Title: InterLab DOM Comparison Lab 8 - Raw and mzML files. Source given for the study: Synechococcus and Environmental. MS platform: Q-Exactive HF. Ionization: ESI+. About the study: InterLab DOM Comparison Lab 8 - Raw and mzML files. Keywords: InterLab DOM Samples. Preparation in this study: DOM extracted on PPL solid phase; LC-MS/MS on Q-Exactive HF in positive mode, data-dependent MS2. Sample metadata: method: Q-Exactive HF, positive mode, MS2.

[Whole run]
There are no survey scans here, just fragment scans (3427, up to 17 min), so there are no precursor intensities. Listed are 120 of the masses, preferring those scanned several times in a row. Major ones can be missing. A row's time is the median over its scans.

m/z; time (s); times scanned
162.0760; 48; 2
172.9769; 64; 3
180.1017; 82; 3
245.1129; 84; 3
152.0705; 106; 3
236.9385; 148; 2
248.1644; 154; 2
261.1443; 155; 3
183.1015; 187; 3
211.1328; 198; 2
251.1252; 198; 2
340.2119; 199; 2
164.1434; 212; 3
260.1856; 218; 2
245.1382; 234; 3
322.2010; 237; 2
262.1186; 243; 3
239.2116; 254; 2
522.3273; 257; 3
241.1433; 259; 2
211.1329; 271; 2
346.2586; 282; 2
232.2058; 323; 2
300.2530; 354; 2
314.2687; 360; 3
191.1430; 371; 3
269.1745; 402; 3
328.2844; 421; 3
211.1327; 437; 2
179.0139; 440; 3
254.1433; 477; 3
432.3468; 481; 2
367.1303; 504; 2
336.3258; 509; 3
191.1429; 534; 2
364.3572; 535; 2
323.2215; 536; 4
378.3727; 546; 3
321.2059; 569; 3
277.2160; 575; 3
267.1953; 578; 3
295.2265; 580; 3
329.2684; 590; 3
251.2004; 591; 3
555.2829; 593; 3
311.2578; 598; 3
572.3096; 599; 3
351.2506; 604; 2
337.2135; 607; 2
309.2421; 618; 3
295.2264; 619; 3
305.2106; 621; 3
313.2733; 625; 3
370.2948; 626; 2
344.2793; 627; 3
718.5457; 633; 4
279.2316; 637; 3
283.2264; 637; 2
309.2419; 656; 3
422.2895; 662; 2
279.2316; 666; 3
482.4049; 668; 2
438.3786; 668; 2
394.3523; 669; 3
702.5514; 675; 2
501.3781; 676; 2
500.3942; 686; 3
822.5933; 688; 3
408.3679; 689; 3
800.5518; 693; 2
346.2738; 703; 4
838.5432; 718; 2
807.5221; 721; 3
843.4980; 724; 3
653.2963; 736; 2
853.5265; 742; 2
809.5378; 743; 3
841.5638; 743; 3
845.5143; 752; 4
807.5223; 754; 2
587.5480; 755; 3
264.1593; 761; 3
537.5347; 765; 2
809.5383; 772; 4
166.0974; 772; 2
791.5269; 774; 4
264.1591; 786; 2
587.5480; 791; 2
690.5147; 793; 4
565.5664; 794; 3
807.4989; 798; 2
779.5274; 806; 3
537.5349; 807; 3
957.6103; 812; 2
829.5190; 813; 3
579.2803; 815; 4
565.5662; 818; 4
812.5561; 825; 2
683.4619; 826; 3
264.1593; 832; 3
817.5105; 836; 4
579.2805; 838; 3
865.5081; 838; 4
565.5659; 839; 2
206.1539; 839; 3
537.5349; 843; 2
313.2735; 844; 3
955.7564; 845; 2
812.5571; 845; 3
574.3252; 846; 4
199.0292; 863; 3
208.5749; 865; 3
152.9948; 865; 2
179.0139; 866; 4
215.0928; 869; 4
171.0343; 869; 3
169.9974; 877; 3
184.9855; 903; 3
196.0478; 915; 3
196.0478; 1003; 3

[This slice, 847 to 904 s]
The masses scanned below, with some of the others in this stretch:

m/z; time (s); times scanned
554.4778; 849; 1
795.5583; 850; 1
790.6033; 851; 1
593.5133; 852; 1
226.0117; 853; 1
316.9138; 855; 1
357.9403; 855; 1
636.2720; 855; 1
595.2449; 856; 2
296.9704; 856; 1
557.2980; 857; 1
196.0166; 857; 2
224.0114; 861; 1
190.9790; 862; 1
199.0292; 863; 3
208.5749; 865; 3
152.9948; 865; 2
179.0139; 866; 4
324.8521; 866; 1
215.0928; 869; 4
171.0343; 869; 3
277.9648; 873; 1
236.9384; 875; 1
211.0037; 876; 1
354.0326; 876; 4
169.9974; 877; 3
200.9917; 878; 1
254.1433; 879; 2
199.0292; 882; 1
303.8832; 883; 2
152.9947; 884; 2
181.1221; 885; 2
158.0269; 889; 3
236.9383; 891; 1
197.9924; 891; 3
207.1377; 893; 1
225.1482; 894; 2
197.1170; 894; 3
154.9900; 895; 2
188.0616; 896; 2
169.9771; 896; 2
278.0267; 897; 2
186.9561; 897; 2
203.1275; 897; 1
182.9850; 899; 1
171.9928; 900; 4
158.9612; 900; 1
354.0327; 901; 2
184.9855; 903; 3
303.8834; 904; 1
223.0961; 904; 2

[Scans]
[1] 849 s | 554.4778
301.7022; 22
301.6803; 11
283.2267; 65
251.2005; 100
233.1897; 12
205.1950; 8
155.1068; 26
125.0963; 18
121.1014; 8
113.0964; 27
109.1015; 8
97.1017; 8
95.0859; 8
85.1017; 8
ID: Likely formula C33H60O5 ([M+NH4]+, ion C33H64NO5+).
Peak formulas, by exact mass:
  283.2267 C17H31O3+
  251.2005 C16H27O2+
  233.1897 C16H25O+
  205.1950 C15H25+
  155.1068 C9H15O2+
  125.0963 C8H13O+
  121.1014 C9H13+
  113.0964 C7H13O+
  109.1015 C8H13+
  97.1017 C7H13+
  95.0859 C7H11+
  85.1017 C6H13+

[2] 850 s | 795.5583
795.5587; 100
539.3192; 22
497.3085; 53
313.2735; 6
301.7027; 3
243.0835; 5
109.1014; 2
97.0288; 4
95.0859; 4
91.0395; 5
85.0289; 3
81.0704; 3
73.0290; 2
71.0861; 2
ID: Likely formula C43H80O11 ([M+Na]+, ion C43H80NaO11+).
Peak formulas, by exact mass:
  795.5587 C43H80NaO11+ (precursor)
  539.3192 C27H48NaO9+
  497.3085 C25H46NaO8+
  313.2735 C19H37O3+
  243.0835 C9H16NaO6+
  109.1014 C8H13+
  97.0288 C5H5O2+
  95.0859 C7H11+
  91.0395 C3H7O3+
  85.0289 C4H5O2+
  81.0704 C6H9+
  73.0290 C3H5O2+
  71.0861 C5H11+

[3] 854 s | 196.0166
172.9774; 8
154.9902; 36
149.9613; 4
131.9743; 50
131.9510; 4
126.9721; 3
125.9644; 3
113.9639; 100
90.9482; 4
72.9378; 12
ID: Reads as inorganic or metal-containing ion.

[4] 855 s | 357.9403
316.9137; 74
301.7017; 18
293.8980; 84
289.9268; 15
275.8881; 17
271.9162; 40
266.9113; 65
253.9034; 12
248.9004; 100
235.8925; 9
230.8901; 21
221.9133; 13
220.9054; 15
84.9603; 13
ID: Reads as inorganic or metal-containing ion.

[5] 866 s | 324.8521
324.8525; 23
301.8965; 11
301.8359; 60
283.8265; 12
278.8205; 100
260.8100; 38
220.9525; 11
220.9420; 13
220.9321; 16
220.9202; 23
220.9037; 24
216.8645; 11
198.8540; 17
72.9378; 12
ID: Reads as inorganic or metal-containing ion.

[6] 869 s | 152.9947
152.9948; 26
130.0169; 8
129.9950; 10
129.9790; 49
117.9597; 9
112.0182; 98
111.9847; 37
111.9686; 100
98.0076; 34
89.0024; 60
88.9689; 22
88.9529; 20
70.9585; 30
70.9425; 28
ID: Reads as inorganic or metal-containing ion. This scan alone may not settle the call.

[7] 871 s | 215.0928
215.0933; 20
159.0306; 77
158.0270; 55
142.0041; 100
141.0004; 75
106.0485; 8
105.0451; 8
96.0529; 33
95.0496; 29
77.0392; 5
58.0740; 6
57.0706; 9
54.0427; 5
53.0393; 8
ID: Neutral losses: C4H8 to 159.0306. Fragments with one fitting formula: 105.0451 C6H5N2+, 95.0496 C6H7O+. No formula scored well. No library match.

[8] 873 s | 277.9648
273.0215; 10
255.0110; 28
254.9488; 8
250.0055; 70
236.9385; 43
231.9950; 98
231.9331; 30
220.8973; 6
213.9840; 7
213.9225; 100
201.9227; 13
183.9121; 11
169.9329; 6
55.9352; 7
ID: Reads as inorganic or metal-containing ion.

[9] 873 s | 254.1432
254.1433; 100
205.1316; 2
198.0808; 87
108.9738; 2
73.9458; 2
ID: C11H19N5S, seen as [M+H]+; assigned to Irgarol, CSc1nc(NC2CC2)nc(NC(C)(C)C)n1.
Peak formulas, by exact mass:
  254.1433 C11H20N5S+ (precursor)
  198.0808 C7H12N5S+ (*Nc1nc(NC2CC2)nc(SC)n1)
Candidates for C11H19N5S [M+H]+, with the chance of each:
  Irgarol, CSc1nc(NC2CC2)nc(NC(C)(C)C)n1: 0.94
  not listed: 0.06

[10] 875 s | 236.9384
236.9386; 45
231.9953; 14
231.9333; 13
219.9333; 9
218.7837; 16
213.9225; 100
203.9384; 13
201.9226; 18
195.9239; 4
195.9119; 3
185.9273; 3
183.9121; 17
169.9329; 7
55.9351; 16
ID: Reads as inorganic or metal-containing ion.

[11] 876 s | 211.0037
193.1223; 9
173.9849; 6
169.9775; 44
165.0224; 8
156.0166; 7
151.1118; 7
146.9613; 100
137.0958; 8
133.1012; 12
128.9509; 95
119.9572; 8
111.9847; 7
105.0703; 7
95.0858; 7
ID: Reads as iron adduct ion (FeC6H9N3O2+).

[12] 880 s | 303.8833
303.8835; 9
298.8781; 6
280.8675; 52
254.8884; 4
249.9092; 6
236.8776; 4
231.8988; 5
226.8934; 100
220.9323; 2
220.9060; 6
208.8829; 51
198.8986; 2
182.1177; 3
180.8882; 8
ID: Reads as inorganic or metal-containing ion.

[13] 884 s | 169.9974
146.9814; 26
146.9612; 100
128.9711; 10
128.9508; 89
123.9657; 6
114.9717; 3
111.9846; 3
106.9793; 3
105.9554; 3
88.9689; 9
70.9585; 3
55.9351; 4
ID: Reads as inorganic or metal-containing ion.

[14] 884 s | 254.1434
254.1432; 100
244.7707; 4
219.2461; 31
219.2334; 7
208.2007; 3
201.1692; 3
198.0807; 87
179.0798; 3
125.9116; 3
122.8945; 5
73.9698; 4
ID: [M+H]+ of C11H19N5S, probably Irgarol, CSc1nc(NC2CC2)nc(NC(C)(C)C)n1.
Peak formulas, by exact mass:
  254.1432 C11H20N5S+ (precursor)
  198.0807 C7H12N5S+ (*Nc1nc(NC2CC2)nc(SC)n1)
Candidates for C11H19N5S [M+H]+, with the chance of each:
  Irgarol, CSc1nc(NC2CC2)nc(NC(C)(C)C)n1: 0.72
  not listed: 0.28

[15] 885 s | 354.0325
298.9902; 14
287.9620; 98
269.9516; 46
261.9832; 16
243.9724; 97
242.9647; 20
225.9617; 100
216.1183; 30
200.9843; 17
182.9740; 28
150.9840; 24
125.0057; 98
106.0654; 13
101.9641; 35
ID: Reads as inorganic or metal-containing ion.

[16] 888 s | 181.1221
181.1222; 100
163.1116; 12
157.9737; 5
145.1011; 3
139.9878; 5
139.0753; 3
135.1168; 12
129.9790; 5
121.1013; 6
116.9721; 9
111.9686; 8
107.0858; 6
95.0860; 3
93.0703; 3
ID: [M+H]+ of C11H16O2; probably Dihydroactinidiolide, CC1(C)CCCC2(C)OC(=O)C=C12 or a near isomer.
Peak formulas, by exact mass:
  181.1222 C11H17O2+ (precursor)
  163.1116 C11H15O+ loss of H2O
  145.1011 C11H13+ loss of 2 H2O
  139.0753 C8H11O2+ loss of C3H6
  135.1168 C10H15+ loss of CH2O2
  121.1013 C9H13+ loss of C2H4O2
  107.0858 C8H11+ loss of C3H6O2
  95.0860 C7H11+ loss of C4H6O2
  93.0703 C7H9+ loss of C4H8O2
Candidates for C11H16O2 [M+H]+, with the chance of each:
  Dihydroactinidiolide, CC1(C)CCCC2(C)OC(=O)C=C12: 0.42
  not listed: 0.58

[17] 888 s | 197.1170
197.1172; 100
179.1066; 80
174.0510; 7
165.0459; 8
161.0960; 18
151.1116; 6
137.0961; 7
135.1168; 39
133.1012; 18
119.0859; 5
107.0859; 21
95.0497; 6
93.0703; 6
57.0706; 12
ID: C11H16O3, seen as [M+H]+. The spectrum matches Loliolide, CC1(C)CC(O)CC2(C)OC(=O)C=C12 (MSI level 2).
Peak formulas, by exact mass:
  197.1172 C11H17O3+ (precursor)
  179.1066 C11H15O2+ loss of H2O
  161.0960 C11H13O+ loss of 2 H2O
  151.1116 C10H15O+ loss of CH2O2
  137.0961 C9H13O+ loss of C2H4O2
  135.1168 C10H15+ loss of CH2O3
  133.1012 C10H13+ loss of CH2O2 + H2O
  119.0859 C9H11+ loss of C2H6O3
  107.0859 C8H11+ loss of C3H6O3
  95.0497 C6H7O+
  93.0703 C7H9+

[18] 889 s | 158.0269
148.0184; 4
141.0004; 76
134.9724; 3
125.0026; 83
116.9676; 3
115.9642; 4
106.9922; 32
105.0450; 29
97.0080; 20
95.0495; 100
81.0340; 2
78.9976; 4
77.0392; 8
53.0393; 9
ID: Ion formula C6H8NO2S+; adduct and structure open.
Peak formulas, by exact mass:
  141.0004 C6H5O2S+ loss of NH3
  95.0495 C6H7O+ loss of HNOS
  77.0392 C6H5+ loss of H3NO2S
  53.0393 C4H5+

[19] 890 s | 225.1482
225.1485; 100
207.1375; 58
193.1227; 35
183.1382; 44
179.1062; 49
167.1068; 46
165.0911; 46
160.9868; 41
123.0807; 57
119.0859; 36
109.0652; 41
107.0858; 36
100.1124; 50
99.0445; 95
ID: Likely formula C13H20O3 ([M+H]+, ion C13H21O3+).
Peak formulas, by exact mass:
  225.1485 C13H21O3+ (precursor)
  207.1375 C13H19O2+ loss of H2O
  193.1227 C12H17O2+ loss of CH4O
  183.1382 C11H19O2+ loss of C2H2O
  179.1062 C11H15O2+ loss of C2H6O
  167.1068 C10H15O2+ loss of C3H6O
  165.0911 C10H13O2+ loss of C3H8O
  123.0807 C8H11O+
  119.0859 C9H11+
  109.0652 C7H9O+
  107.0858 C8H11+
  99.0445 C5H7O2+

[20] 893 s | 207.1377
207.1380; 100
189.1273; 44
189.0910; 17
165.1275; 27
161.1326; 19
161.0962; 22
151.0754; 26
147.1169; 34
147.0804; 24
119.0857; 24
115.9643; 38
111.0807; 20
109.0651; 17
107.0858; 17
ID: Ion formula C13H19O2+; adduct and structure open.
Peak formulas, by exact mass:
  207.1380 C13H19O2+ (precursor)
  189.1273 C13H17O+ loss of H2O
  165.1275 C11H17O+ loss of C2H2O
  161.1326 C12H17+ loss of CH2O2
  161.0962 C11H13O+ loss of C2H6O
  151.0754 C9H11O2+ loss of C4H8
  147.1169 C11H15+ loss of C2H4O2
  147.0804 C10H11O+ loss of C3H8O
  119.0857 C9H11+ loss of C4H8O2
  111.0807 C7H11O+ loss of C6H8O
  109.0651 C7H9O+ loss of C6H10O
  107.0858 C8H11+

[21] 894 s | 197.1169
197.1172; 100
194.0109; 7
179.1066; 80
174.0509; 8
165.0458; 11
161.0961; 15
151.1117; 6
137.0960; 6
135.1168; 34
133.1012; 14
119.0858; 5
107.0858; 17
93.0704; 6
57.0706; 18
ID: Level 3: C11H16O3 | [M+H]+ | Loliolide or isomer | CC1(C)CC(O)CC2(C)OC(=O)C=C12.
Peak formulas, by exact mass:
  197.1172 C11H17O3+ (precursor)
  179.1066 C11H15O2+ loss of H2O
  161.0961 C11H13O+ loss of 2 H2O
  151.1117 C10H15O+ loss of CH2O2
  137.0960 C9H13O+ loss of C2H4O2
  135.1168 C10H15+ loss of CH2O3
  133.1012 C10H13+ loss of CH2O2 + H2O
  119.0858 C9H11+ loss of C2H6O3
  107.0858 C8H11+ loss of C3H6O3
  93.0704 C7H9+

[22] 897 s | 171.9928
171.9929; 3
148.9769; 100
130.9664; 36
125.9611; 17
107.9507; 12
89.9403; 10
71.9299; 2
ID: Reads as inorganic or metal-containing ion.

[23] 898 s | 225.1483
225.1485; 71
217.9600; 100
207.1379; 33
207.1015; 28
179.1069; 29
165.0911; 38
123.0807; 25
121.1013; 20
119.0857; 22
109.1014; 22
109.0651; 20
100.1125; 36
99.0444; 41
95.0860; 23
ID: Likely formula C13H20O3 ([M+H]+, ion C13H21O3+).
Peak formulas, by exact mass:
  225.1485 C13H21O3+ (precursor)
  207.1379 C13H19O2+ loss of H2O
  179.1069 C11H15O2+ loss of C2H6O
  165.0911 C10H13O2+ loss of C3H8O
  123.0807 C8H11O+
  121.1013 C9H13+
  119.0857 C9H11+
  109.1014 C8H13+
  109.0651 C7H9O+
  99.0444 C5H7O2+
  95.0860 C7H11+

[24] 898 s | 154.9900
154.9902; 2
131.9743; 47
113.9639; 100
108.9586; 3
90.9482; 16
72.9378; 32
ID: Reads as inorganic or metal-containing ion.

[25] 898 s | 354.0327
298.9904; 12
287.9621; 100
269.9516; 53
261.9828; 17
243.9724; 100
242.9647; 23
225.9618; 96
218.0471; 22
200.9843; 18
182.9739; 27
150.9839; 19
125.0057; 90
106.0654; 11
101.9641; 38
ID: Reads as inorganic or metal-containing ion.

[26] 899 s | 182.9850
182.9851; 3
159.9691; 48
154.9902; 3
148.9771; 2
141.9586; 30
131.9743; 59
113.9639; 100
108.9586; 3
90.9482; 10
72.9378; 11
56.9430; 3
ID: Reads as inorganic or metal-containing ion.

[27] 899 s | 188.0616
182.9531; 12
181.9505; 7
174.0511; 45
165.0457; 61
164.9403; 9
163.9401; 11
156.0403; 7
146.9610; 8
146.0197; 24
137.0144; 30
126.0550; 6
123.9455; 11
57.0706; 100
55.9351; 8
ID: Fragments with one fitting formula: 126.0550 C6H8NO2+. No formula scored well. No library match.

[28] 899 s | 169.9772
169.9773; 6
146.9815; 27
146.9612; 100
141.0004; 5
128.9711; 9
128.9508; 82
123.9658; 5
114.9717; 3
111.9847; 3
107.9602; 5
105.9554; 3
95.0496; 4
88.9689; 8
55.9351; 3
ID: Reads as inorganic or metal-containing ion.

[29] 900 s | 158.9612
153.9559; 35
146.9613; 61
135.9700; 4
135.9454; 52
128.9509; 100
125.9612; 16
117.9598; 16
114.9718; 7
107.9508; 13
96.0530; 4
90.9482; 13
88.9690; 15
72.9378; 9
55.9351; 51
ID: Reads as inorganic or metal-containing ion.

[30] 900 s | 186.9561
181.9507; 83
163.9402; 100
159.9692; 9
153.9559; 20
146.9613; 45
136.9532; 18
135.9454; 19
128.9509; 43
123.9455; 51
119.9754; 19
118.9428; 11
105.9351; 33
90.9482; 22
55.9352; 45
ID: Reads as inorganic or metal-containing ion.

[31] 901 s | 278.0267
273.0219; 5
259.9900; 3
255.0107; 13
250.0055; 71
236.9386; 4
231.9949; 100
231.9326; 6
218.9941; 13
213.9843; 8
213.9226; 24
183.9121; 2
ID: Reads as metal adduct ion.

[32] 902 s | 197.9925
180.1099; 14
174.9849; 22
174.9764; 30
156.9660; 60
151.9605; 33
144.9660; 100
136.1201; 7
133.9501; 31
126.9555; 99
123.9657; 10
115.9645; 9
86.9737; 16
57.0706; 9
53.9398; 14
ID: Reads as inorganic or metal-containing ion.

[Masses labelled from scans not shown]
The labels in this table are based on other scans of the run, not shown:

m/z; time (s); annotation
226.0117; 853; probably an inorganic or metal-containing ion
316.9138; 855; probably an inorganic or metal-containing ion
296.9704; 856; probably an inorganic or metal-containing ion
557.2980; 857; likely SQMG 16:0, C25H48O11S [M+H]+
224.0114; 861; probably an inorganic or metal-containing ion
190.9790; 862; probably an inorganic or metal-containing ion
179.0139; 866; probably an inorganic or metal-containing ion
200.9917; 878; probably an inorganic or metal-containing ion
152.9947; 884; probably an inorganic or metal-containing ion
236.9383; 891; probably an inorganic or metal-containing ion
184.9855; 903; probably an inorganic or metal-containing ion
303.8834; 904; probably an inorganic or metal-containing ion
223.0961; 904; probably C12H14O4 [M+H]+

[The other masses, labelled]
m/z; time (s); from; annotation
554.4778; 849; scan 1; probably C33H60O5 [M+NH4]+
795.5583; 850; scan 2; probably C43H80O11 [M+Na]+
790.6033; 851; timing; probably [M+NH4]+ of the molecule that gives 795.5583 (C43H80O11)
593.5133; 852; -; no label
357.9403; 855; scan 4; probably an inorganic or metal-containing ion
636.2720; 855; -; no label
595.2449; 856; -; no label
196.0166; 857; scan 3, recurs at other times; probably an inorganic or metal-containing ion (perhaps background, or a peak's tail)
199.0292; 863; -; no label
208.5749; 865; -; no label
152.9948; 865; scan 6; probably an inorganic or metal-containing ion
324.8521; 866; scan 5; probably an inorganic or metal-containing ion
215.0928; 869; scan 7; no label
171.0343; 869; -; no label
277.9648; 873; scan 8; probably an inorganic or metal-containing ion
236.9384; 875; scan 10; probably an inorganic or metal-containing ion
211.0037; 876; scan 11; probably an iron adduct ion
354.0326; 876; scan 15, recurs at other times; probably an inorganic or metal-containing ion (perhaps background, or a peak's tail)
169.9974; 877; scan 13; probably an inorganic or metal-containing ion
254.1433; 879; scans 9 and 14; Irgarol, C11H19N5S [M+H]+
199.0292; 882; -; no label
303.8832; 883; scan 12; probably an inorganic or metal-containing ion
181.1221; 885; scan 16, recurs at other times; likely Dihydroactinidiolide or an isomer, C11H16O2 [M+H]+ (perhaps background, or a peak's tail)
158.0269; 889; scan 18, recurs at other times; C6H8NO2S+ (perhaps background, or a peak's tail)
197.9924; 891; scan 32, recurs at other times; probably an inorganic or metal-containing ion (perhaps background, or a peak's tail)
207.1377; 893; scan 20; C13H19O2+
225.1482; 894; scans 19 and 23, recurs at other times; probably C13H20O3 [M+H]+ (perhaps background, or a peak's tail)
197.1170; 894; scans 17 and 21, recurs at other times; putatively Loliolide, C11H16O3 [M+H]+ (perhaps background, or a peak's tail)
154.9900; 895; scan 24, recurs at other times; probably an inorganic or metal-containing ion (perhaps background, or a peak's tail)
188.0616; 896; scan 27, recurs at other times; no label (perhaps background, or a peak's tail)
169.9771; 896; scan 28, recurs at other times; probably an inorganic or metal-containing ion (perhaps background, or a peak's tail)
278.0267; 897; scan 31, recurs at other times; probably a metal adduct ion (perhaps background, or a peak's tail)
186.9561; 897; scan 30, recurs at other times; probably an inorganic or metal-containing ion (perhaps background, or a peak's tail)
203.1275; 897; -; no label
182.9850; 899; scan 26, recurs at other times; probably an inorganic or metal-containing ion (perhaps background, or a peak's tail)
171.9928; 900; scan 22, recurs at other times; probably an inorganic or metal-containing ion (perhaps background, or a peak's tail)
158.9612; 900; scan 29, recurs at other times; probably an inorganic or metal-containing ion (perhaps background, or a peak's tail)
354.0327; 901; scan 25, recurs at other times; probably an inorganic or metal-containing ion (perhaps background, or a peak's tail)

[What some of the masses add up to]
- At 850 s, 2 masses probably come from one molecule, C43H80O11: 795.5583 [M+Na]+ and 790.6033 [M+NH4]+.